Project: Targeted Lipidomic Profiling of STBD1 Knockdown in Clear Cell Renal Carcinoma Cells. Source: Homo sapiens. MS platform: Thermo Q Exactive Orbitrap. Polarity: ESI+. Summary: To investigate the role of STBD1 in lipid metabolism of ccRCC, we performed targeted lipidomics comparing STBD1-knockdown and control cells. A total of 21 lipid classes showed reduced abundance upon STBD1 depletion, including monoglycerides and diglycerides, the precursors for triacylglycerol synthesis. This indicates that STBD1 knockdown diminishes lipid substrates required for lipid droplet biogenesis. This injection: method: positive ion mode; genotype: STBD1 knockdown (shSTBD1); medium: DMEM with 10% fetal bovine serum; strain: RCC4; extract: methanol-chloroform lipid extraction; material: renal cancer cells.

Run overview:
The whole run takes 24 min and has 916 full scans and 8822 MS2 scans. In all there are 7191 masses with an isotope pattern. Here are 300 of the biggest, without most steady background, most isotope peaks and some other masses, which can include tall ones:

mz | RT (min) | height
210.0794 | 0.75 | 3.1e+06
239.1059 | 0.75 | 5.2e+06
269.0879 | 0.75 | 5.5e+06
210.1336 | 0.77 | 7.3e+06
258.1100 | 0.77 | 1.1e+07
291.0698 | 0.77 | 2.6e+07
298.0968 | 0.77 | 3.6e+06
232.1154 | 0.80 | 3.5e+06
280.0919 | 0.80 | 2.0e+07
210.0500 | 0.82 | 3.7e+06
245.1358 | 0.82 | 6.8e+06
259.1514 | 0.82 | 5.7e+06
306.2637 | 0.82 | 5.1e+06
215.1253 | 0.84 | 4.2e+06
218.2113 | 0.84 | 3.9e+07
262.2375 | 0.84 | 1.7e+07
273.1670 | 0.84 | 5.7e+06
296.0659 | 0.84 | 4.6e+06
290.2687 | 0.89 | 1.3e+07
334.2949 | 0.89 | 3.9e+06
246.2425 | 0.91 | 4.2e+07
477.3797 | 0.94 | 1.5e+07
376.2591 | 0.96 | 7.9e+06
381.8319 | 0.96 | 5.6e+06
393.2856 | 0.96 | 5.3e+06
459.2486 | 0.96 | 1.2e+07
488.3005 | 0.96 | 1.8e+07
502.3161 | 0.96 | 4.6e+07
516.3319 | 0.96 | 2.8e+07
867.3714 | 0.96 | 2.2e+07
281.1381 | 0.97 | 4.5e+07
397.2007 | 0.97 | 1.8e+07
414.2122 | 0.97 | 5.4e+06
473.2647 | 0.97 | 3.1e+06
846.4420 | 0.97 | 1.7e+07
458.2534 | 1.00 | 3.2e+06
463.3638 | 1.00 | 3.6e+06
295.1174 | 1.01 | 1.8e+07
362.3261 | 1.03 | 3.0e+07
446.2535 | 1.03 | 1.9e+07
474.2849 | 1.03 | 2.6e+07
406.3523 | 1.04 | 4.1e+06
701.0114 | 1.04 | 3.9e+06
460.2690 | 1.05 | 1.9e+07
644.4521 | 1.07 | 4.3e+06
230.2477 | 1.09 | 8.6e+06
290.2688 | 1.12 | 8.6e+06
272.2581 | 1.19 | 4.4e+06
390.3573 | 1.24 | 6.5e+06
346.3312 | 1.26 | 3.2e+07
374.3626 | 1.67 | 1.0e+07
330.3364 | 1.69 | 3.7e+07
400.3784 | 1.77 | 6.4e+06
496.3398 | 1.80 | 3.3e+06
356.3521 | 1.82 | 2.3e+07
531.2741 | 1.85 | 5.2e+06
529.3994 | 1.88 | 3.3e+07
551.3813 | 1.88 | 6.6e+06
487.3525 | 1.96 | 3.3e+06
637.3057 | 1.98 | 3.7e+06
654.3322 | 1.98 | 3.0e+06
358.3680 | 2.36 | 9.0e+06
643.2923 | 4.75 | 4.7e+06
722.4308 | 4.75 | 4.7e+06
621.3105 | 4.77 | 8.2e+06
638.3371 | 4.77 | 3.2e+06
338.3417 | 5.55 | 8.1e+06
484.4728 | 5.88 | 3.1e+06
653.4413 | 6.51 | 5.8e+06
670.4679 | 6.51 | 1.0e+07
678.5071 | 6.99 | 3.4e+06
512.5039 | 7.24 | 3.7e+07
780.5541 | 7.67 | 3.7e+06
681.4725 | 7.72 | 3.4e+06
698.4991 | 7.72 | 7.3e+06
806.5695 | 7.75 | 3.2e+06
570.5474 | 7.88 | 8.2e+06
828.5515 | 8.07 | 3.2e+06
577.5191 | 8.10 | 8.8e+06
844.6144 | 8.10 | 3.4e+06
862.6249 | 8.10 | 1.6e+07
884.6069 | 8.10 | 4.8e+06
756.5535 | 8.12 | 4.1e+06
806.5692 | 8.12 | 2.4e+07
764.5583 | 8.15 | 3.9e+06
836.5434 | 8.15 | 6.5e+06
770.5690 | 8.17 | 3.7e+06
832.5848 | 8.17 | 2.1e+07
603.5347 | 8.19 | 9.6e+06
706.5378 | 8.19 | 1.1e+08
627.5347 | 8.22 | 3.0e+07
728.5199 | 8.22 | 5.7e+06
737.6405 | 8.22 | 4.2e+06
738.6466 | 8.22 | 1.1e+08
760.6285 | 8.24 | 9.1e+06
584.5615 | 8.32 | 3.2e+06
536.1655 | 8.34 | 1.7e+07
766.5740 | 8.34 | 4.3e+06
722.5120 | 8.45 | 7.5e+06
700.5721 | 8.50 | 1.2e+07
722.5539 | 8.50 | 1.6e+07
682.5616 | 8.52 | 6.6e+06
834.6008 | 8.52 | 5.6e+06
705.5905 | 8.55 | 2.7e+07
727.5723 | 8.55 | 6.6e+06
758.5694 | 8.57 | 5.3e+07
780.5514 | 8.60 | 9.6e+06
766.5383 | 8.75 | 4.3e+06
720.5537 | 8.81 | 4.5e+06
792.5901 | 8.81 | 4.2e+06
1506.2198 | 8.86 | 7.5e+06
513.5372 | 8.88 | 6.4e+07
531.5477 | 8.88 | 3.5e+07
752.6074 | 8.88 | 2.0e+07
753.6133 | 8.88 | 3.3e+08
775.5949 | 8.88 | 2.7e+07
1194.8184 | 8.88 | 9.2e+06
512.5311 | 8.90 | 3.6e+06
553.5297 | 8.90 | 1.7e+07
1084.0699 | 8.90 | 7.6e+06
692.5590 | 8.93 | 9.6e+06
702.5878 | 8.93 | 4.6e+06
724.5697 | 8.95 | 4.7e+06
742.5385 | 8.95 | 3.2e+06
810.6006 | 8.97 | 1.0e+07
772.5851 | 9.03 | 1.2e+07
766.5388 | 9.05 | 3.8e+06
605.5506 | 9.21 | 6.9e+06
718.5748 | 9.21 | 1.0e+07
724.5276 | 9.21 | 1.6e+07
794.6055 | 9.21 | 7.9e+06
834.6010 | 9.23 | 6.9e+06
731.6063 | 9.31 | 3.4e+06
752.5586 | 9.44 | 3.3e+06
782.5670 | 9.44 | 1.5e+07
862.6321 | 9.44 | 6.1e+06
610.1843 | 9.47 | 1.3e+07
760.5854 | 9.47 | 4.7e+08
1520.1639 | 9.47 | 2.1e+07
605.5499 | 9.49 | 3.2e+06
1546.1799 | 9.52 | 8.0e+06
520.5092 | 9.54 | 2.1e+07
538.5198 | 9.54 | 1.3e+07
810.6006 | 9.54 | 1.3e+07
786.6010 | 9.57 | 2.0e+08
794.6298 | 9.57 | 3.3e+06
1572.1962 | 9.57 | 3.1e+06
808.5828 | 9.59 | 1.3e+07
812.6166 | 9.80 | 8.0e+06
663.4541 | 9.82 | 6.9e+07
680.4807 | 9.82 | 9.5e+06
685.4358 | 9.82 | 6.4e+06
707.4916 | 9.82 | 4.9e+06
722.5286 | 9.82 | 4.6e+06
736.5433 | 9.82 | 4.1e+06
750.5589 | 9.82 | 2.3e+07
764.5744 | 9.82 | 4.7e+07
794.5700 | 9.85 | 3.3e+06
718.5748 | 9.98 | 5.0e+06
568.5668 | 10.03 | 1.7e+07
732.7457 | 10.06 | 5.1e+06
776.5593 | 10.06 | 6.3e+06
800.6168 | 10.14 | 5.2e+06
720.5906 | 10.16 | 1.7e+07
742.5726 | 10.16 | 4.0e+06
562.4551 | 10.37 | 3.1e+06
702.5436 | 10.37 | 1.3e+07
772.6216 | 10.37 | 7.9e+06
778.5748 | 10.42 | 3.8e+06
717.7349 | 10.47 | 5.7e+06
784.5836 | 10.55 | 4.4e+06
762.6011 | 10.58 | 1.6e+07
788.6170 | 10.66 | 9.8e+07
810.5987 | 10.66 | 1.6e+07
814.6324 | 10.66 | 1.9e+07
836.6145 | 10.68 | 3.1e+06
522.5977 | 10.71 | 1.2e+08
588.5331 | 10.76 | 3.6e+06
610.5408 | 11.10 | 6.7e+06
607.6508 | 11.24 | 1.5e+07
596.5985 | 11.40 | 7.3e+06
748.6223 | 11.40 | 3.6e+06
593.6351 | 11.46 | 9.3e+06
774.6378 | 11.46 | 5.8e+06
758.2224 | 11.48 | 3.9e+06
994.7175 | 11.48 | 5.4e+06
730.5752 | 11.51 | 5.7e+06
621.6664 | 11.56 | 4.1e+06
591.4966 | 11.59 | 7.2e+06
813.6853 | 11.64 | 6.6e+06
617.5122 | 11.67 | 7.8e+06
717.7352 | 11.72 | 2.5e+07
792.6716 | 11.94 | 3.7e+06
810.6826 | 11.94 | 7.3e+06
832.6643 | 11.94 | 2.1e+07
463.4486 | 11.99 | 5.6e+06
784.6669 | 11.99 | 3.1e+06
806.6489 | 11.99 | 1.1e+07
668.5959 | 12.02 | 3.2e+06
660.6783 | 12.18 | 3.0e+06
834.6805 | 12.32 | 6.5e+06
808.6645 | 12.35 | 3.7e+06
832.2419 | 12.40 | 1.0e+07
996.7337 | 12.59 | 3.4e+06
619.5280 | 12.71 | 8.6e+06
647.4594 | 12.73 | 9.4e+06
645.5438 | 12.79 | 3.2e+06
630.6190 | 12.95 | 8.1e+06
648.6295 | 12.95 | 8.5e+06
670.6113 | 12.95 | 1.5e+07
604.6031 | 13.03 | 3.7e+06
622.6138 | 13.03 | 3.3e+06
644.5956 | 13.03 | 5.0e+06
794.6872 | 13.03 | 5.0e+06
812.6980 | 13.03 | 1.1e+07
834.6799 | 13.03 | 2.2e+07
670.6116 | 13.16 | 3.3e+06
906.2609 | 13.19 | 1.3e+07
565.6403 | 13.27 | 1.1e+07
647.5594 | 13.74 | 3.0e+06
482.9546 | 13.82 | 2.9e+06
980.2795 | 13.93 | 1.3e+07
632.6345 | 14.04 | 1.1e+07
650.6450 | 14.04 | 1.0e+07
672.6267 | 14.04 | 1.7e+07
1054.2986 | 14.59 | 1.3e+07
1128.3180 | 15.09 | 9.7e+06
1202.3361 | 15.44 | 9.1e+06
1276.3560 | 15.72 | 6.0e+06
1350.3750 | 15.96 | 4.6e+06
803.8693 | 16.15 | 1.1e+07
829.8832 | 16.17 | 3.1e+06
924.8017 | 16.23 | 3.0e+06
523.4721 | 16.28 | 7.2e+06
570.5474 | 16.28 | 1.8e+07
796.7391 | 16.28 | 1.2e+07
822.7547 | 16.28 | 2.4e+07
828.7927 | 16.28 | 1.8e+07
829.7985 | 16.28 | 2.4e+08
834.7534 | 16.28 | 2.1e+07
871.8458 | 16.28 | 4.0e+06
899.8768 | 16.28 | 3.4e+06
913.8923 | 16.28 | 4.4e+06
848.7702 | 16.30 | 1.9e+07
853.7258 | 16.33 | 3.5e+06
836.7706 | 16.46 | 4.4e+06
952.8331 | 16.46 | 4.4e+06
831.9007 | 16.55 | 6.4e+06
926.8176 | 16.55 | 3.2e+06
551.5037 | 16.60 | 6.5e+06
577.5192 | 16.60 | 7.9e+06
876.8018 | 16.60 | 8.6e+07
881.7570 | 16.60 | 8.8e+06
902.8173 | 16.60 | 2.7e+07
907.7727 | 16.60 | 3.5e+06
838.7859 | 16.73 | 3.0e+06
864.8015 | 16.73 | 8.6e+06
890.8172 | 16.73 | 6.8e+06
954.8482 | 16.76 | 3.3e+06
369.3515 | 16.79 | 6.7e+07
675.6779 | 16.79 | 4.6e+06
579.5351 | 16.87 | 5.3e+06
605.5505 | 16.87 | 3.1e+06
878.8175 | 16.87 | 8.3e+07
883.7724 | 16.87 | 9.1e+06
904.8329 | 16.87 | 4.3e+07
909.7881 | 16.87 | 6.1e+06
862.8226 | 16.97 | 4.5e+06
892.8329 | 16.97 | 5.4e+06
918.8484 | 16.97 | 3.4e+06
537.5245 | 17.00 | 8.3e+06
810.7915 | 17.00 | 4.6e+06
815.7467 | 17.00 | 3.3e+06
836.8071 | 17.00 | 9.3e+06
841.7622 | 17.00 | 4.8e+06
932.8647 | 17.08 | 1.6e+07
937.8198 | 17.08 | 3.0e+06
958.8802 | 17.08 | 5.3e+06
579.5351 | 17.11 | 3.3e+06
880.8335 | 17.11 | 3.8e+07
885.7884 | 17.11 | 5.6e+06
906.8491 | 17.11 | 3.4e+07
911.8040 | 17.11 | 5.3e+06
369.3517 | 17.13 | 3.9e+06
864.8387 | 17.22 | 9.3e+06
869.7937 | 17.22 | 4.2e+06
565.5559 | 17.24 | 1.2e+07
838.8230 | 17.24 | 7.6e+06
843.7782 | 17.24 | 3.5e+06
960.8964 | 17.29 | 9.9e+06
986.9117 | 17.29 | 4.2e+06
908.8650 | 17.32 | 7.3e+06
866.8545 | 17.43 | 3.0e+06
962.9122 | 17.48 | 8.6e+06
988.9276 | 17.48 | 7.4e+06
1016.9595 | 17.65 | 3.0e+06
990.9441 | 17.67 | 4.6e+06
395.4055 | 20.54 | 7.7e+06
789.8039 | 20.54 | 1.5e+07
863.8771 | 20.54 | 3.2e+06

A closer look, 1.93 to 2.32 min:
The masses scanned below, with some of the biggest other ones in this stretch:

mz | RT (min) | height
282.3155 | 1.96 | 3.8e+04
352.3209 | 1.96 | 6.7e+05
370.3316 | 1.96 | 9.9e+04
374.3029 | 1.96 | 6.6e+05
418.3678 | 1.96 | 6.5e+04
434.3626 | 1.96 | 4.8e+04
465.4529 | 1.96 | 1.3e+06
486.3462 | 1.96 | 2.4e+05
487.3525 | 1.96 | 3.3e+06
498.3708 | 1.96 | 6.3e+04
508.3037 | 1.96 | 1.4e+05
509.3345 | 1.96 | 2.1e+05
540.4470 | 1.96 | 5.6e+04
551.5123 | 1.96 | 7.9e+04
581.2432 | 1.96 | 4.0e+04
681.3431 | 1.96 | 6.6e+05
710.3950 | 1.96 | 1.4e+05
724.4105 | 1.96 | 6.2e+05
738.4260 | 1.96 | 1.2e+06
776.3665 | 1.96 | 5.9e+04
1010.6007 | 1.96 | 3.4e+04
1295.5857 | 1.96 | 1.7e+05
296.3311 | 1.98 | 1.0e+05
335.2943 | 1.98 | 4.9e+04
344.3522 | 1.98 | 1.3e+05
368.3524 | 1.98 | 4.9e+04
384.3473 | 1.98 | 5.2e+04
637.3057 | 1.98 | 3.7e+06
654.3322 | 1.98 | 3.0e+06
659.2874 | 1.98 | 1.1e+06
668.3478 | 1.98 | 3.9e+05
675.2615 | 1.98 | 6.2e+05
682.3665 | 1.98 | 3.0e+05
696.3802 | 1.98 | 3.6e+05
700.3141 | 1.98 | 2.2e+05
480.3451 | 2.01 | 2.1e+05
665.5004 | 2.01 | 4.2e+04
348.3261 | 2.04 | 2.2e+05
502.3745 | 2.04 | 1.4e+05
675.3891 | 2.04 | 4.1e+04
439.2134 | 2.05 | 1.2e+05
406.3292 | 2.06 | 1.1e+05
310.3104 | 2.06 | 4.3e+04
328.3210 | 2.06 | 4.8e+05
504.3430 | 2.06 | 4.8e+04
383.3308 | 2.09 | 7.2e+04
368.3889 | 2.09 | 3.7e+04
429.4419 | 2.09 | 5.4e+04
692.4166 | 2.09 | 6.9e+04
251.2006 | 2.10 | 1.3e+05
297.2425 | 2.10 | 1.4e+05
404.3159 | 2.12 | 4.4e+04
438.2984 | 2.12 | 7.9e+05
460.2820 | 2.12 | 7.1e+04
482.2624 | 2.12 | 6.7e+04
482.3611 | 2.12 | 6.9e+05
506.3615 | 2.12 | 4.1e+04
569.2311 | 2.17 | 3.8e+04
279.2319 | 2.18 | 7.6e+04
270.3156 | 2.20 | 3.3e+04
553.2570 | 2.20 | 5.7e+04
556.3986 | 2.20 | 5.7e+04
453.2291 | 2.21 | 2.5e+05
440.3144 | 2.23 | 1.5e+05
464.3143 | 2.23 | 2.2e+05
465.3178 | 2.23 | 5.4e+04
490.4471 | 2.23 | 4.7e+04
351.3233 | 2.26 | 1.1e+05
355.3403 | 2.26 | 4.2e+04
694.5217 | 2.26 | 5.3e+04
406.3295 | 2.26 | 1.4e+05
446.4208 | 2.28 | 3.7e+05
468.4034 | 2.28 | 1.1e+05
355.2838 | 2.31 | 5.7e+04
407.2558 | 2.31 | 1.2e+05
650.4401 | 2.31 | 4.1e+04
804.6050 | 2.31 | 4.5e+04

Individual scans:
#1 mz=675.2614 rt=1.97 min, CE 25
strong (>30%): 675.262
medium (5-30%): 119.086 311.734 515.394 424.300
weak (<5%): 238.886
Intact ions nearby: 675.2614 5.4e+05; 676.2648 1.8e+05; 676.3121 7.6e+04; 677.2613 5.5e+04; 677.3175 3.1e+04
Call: Ion formula probably C33H50KO8P2+. Another ion of the same compound would help confirm this.

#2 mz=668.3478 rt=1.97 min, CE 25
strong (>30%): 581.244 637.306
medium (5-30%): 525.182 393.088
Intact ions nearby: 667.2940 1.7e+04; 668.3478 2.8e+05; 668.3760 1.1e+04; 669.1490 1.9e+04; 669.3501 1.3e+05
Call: Formula candidates: C34H54NO10S+, score 0.17.

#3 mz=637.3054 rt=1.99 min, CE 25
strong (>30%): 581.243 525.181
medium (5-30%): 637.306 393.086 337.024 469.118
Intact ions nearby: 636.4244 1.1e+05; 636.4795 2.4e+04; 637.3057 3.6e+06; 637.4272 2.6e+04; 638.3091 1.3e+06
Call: Appears at about the same time as scan 1, and together they fit one molecule, C33H50O8P2, as [M+K]+ there and [M+H]+ here. The ion is then C33H51O8P2+.

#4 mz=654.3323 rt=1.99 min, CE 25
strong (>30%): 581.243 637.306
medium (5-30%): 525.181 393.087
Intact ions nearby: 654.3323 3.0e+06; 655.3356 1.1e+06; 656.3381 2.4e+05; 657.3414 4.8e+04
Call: Appears at about the same time as scan 1, and together they fit one molecule, C33H50O8P2, as [M+K]+ there and [M+NH4]+ here. The ion is then C33H54NO8P2+.

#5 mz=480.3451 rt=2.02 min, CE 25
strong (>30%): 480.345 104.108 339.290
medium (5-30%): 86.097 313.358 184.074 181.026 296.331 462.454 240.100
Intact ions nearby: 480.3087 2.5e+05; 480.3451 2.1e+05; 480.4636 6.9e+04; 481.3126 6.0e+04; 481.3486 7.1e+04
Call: Ion C24H51NO6P+, likely [M+H]+ of C24H50NO6P; structure open. Class: Glycerophospholipids. The spectrum may be mixed.

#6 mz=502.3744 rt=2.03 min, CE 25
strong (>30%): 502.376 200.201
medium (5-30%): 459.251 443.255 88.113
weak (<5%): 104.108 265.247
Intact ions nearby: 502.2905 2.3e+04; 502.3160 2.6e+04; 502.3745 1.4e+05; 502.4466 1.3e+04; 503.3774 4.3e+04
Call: Ion formula probably C27H52NO7+. The call may need more than this one scan.

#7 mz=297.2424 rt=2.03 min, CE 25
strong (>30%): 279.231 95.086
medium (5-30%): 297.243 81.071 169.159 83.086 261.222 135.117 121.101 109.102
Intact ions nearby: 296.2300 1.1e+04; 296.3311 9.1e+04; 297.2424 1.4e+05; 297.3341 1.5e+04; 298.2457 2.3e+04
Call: Mass differences fit 2 H2O to 261.222. Ion formula C18H33O3+; adduct and structure open.

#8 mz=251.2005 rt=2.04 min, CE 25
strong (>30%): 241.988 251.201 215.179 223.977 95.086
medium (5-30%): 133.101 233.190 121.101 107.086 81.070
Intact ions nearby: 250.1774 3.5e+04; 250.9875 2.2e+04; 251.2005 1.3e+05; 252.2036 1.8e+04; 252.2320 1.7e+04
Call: Mass differences fit H2O to 233.190, 2 H2O to 215.179. Ion formula C16H27O2+; adduct and structure open.

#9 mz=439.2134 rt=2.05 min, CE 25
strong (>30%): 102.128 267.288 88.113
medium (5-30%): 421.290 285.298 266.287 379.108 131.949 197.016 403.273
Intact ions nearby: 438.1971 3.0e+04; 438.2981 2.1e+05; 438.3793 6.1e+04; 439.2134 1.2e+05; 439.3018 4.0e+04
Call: Fragments with one fitting formula: 102.128 C6H16N+, 88.113 C5H14N+.

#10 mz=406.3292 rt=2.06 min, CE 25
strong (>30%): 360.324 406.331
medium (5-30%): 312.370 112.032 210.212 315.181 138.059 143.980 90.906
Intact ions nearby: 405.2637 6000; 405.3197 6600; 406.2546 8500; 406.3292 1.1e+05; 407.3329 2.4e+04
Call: Ion formula probably C23H45NNaO3+. A better scan would help confirm this.

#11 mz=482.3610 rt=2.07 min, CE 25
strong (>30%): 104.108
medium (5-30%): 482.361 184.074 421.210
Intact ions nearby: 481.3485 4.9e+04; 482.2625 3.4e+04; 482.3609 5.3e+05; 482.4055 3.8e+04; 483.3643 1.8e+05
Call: Probably LPC O-16:0, C24H52NO6P, as [M+H]+.

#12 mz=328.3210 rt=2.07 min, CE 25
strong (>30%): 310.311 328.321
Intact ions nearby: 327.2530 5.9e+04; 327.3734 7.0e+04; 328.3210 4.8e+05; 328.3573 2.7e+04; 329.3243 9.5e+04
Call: Ion formula C20H42NO2+; adduct and structure open.

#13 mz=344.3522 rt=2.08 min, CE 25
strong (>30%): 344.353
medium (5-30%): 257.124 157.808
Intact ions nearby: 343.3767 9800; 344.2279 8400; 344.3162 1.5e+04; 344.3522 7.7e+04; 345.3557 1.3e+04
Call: Ion formula C21H46NO2+; adduct and structure open. A better scan would help confirm this.

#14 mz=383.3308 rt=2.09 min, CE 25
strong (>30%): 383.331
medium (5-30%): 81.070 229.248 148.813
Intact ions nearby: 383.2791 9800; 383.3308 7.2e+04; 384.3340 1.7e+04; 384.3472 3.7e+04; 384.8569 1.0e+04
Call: Ion formula probably C27H43O+.

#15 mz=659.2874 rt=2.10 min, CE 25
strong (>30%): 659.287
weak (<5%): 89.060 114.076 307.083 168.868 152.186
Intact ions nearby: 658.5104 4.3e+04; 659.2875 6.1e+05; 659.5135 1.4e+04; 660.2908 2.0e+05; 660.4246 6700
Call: Elutes with scan 1, and the two masses fit one molecule, C33H50O8P2, as [M+K]+ there and [M+Na]+ here. That would make the ion C33H50NaO8P2+.

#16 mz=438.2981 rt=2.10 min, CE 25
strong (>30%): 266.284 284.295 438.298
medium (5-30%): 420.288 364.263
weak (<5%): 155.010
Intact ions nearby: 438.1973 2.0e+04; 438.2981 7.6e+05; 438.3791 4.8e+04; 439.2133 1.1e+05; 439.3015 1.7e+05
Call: Ion formula C21H45NO6P+; adduct and structure open.

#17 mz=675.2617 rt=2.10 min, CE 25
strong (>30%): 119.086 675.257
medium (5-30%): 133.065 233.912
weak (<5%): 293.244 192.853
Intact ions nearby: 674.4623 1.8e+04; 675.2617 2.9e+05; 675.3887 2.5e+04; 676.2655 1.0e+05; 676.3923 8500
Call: Tentatively CC(C)(C)c1ccc(OP2(=O)OCC3(CO2)COP(=O)(Oc2ccc(C(C)(C)C)cc2C(C)(C)C)OC3)c(C(C)(C)C)c1 (C33H50O8P2, [M+K]+). Another ion of the same compound would help confirm this.

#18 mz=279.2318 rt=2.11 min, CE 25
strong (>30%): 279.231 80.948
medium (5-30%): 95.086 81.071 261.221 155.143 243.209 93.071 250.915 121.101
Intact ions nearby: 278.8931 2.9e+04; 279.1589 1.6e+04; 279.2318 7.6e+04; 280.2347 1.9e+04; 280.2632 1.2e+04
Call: Mass differences fit H2O to 261.221. Fragments with one fitting formula: 121.101 C9H13+, 95.086 C7H11+, 93.071 C7H9+, 81.071 C6H9+.

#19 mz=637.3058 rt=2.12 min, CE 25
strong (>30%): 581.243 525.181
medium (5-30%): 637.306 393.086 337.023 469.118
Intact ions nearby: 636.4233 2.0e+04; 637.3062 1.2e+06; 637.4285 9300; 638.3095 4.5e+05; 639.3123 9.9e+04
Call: Comes out with scan 17, and the two masses fit one molecule, C33H50O8P2, as [M+K]+ there and [M+H]+ here. So this ion is probably C33H51O8P2+.

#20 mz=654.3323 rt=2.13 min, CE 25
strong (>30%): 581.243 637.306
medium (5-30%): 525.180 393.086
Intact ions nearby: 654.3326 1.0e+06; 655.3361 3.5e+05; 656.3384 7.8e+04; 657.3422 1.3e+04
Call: Appears at about the same time as scan 17, and together they fit one molecule, C33H50O8P2, as [M+K]+ there and [M+NH4]+ here. The ion is then C33H54NO8P2+.

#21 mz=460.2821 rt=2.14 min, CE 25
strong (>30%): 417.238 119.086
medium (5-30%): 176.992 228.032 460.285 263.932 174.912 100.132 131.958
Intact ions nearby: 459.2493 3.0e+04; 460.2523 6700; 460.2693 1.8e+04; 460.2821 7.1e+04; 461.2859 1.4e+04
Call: Comes out with scan 16, and the two masses fit one molecule, C21H44NO6P, as [M+H]+ there and [M+Na]+ here. The ion is then C21H44NNaO6P+.

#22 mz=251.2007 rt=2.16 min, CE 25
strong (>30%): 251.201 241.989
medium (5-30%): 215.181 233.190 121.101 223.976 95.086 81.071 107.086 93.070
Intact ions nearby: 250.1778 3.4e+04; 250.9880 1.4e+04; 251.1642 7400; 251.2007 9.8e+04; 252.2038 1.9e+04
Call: Mass differences fit H2O to 233.190, 2 H2O to 215.181. Ion formula C16H27O2+; adduct and structure open.

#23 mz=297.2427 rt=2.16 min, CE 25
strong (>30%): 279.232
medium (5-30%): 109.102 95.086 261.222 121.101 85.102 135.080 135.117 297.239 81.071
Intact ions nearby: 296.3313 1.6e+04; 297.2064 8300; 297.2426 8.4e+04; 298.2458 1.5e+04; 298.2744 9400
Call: Mass differences fit 2 H2O to 261.222. Ion formula C18H33O3+; adduct and structure open.

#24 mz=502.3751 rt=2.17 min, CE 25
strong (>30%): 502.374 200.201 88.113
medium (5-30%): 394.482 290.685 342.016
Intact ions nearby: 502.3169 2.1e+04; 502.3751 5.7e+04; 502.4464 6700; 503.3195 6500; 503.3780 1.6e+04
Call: Fragments with one fitting formula: 88.113 C5H14N+. Formula candidates: C27H52NO7+, score 0.39.

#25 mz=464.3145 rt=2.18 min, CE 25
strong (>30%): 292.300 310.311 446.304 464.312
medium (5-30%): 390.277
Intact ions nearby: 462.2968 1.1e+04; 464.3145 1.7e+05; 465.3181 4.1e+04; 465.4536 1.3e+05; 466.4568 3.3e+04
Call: Lipid LPE O-18:2 (C23H46NO6P, [M+H]+); chains and positions are not fixed.

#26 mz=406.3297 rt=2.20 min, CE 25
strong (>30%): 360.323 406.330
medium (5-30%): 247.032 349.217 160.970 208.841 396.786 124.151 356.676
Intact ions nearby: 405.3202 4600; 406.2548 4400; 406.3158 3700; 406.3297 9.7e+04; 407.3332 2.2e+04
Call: Ion formula probably C23H45NNaO3+. A better scan would help confirm this.

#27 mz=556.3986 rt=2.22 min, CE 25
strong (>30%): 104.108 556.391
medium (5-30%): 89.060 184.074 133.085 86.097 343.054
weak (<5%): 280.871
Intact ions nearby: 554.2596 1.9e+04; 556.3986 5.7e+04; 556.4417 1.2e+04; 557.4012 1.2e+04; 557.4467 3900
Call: Fragments with one fitting formula: 104.108 C5H14NO+, 89.060 C4H9O2+, 86.097 C5H12N+. Often a marker: 104.108 (choline); isomers are possible.

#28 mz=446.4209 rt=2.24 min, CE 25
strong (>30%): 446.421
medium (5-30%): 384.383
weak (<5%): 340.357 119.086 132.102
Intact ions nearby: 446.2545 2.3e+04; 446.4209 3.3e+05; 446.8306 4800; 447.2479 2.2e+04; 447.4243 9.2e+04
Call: Ion formula probably C26H56NO4+. A better scan would help confirm this.

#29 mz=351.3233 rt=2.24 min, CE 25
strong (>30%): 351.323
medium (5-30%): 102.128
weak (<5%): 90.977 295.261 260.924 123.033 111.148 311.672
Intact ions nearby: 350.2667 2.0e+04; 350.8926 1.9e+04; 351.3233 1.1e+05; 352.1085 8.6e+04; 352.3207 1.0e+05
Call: Mass differences fit C4H8 to 295.261. Fragments with one fitting formula: 102.128 C6H16N+.

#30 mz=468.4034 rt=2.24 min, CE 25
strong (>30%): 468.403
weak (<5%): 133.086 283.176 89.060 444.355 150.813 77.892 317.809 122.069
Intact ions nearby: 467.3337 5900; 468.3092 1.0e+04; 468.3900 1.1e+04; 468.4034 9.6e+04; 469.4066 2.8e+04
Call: Ion formula probably C26H55NNaO4+. Another ion of the same compound would help confirm this.

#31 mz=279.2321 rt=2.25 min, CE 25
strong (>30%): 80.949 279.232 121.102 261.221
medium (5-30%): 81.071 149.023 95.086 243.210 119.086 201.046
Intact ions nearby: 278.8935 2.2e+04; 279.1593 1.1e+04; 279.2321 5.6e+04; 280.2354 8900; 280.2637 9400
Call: Ion formula C18H31O2+; adduct and structure open.

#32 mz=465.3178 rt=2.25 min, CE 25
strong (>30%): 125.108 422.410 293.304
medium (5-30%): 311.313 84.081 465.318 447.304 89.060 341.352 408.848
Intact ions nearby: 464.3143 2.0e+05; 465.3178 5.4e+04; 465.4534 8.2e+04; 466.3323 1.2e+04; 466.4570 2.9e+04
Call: Ion formula probably C23H47NO6P+. The selected precursor is its M+1 isotope peak. The spectrum may be mixed.

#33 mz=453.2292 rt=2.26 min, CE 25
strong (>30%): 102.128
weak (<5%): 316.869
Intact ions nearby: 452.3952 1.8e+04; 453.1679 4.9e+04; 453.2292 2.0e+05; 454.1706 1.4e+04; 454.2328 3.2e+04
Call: Fragments with one fitting formula: 102.128 C6H16N+. Formula candidates: C28H29N4O2+, score 0.16.

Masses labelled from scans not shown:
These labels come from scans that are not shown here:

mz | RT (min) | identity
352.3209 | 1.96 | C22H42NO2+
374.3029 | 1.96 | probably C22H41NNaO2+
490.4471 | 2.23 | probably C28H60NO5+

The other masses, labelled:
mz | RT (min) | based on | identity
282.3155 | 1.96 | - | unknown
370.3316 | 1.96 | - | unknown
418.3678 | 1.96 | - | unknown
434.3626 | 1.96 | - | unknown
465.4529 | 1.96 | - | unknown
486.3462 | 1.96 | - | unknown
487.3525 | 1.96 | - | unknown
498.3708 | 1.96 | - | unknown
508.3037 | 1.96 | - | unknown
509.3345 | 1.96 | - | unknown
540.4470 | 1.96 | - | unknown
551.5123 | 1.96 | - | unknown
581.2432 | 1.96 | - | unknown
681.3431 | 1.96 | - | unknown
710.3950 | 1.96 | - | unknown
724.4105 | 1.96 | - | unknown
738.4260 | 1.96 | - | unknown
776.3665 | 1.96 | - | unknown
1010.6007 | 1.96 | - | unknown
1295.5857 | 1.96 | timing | probably [2M+Na]+ of the molecule that gives 675.2615 (C33H50O8P2), usually a lab contaminant
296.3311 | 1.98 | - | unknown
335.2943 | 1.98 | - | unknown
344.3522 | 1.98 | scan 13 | probably C21H46NO2+
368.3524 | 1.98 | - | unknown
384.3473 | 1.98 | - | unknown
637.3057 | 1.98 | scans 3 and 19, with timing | probably [M+H]+ of the molecule that gives 675.2615 (C33H50O8P2), usually a lab contaminant
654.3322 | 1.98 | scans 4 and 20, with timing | probably [M+NH4]+ of the molecule that gives 675.2615 (C33H50O8P2), usually a lab contaminant
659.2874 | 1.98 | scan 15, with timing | probably [M+Na]+ of the molecule that gives 675.2615 (C33H50O8P2), usually a lab contaminant
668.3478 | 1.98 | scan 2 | unknown
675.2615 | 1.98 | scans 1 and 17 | tentatively CC(C)(C)c1ccc(OP2(=O)OCC3(CO2)COP(=O)(Oc2ccc(C(C)(C)C)cc2C(C)(C)C)OC3)c(C(C)(C)C)c1, C33H50O8P2 [M+K]+, usually a lab contaminant
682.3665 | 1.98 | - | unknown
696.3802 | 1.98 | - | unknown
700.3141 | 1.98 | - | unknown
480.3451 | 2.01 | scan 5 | probably C24H50NO6P [M+H]+ (the spectrum may be mixed)
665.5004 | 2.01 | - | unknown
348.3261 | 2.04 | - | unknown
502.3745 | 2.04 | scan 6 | tentatively C27H52NO7+
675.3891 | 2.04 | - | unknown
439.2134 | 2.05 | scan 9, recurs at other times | unknown (perhaps background, or a peak's tail)
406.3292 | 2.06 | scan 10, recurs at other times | tentatively C23H45NNaO3+ (perhaps background, or a peak's tail)
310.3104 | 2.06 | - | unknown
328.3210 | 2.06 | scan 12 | probably C20H42NO2+
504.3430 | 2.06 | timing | probably [M+Na]+ of the molecule that gives 482.3611 (likely LPC O-16:0)
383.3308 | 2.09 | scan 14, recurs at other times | tentatively C27H43O+ (perhaps background, or a peak's tail)
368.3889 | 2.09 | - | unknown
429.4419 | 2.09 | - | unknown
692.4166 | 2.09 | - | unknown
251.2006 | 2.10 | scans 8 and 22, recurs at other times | C16H27O2+ (perhaps background, or a peak's tail)
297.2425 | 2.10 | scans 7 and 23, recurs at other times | C18H33O3+ (perhaps background, or a peak's tail)
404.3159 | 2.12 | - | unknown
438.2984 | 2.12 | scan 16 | probably C21H45NO6P+, which with 460.2820 and 482.2624 fits [M+H]+ of C21H44NO6P
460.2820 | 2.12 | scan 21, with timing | probably [M+Na]+ of the molecule that gives 438.2984 (C21H44NO6P)
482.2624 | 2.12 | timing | probably [M+2Na-H]+ of the molecule that gives 438.2984 (C21H44NO6P)
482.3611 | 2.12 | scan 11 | likely LPC O-16:0, C24H52NO6P [M+H]+
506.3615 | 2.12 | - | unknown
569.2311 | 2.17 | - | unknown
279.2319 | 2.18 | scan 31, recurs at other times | probably C18H31O2+ (perhaps background, or a peak's tail)
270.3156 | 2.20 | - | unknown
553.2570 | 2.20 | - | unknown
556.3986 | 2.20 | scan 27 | unknown
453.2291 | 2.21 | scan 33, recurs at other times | unknown (perhaps background, or a peak's tail)
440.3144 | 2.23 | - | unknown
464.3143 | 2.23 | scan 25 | LPE O-18:2, C23H46NO6P [M+H]+
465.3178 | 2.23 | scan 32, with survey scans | probably an isotope peak of 464.3143
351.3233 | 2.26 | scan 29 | unknown
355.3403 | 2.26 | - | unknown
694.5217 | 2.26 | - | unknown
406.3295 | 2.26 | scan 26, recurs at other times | tentatively C23H45NNaO3+ (perhaps background, or a peak's tail)
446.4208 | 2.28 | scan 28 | tentatively C26H56NO4+
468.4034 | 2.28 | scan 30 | tentatively C26H55NNaO4+
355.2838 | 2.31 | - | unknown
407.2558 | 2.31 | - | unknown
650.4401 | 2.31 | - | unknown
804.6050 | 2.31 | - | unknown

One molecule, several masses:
- At 1.98 min, 5 masses probably come from one molecule, tentatively CC(C)(C)c1ccc(OP2(=O)OCC3(CO2)COP(=O)(Oc2ccc(C(C)(C)C)cc2C(C)(C)C)OC3)c(C(C)(C)C)c1 (C33H50O8P2), usually a lab contaminant: 675.2615 [M+K]+, 637.3057 [M+H]+, 659.2874 [M+Na]+, 654.3322 [M+NH4]+ and 1295.5857 [2M+Na]+.
- At 2.12 min, 2 masses probably come from one molecule, likely LPC O-16:0 (C24H52NO6P): 482.3611 [M+H]+ and 504.3430 [M+Na]+.
- At 2.12 min, 3 masses probably come from one molecule, C21H44NO6P: 438.2984 [M+H]+, 460.2820 [M+Na]+ and 482.2624 [M+2Na-H]+.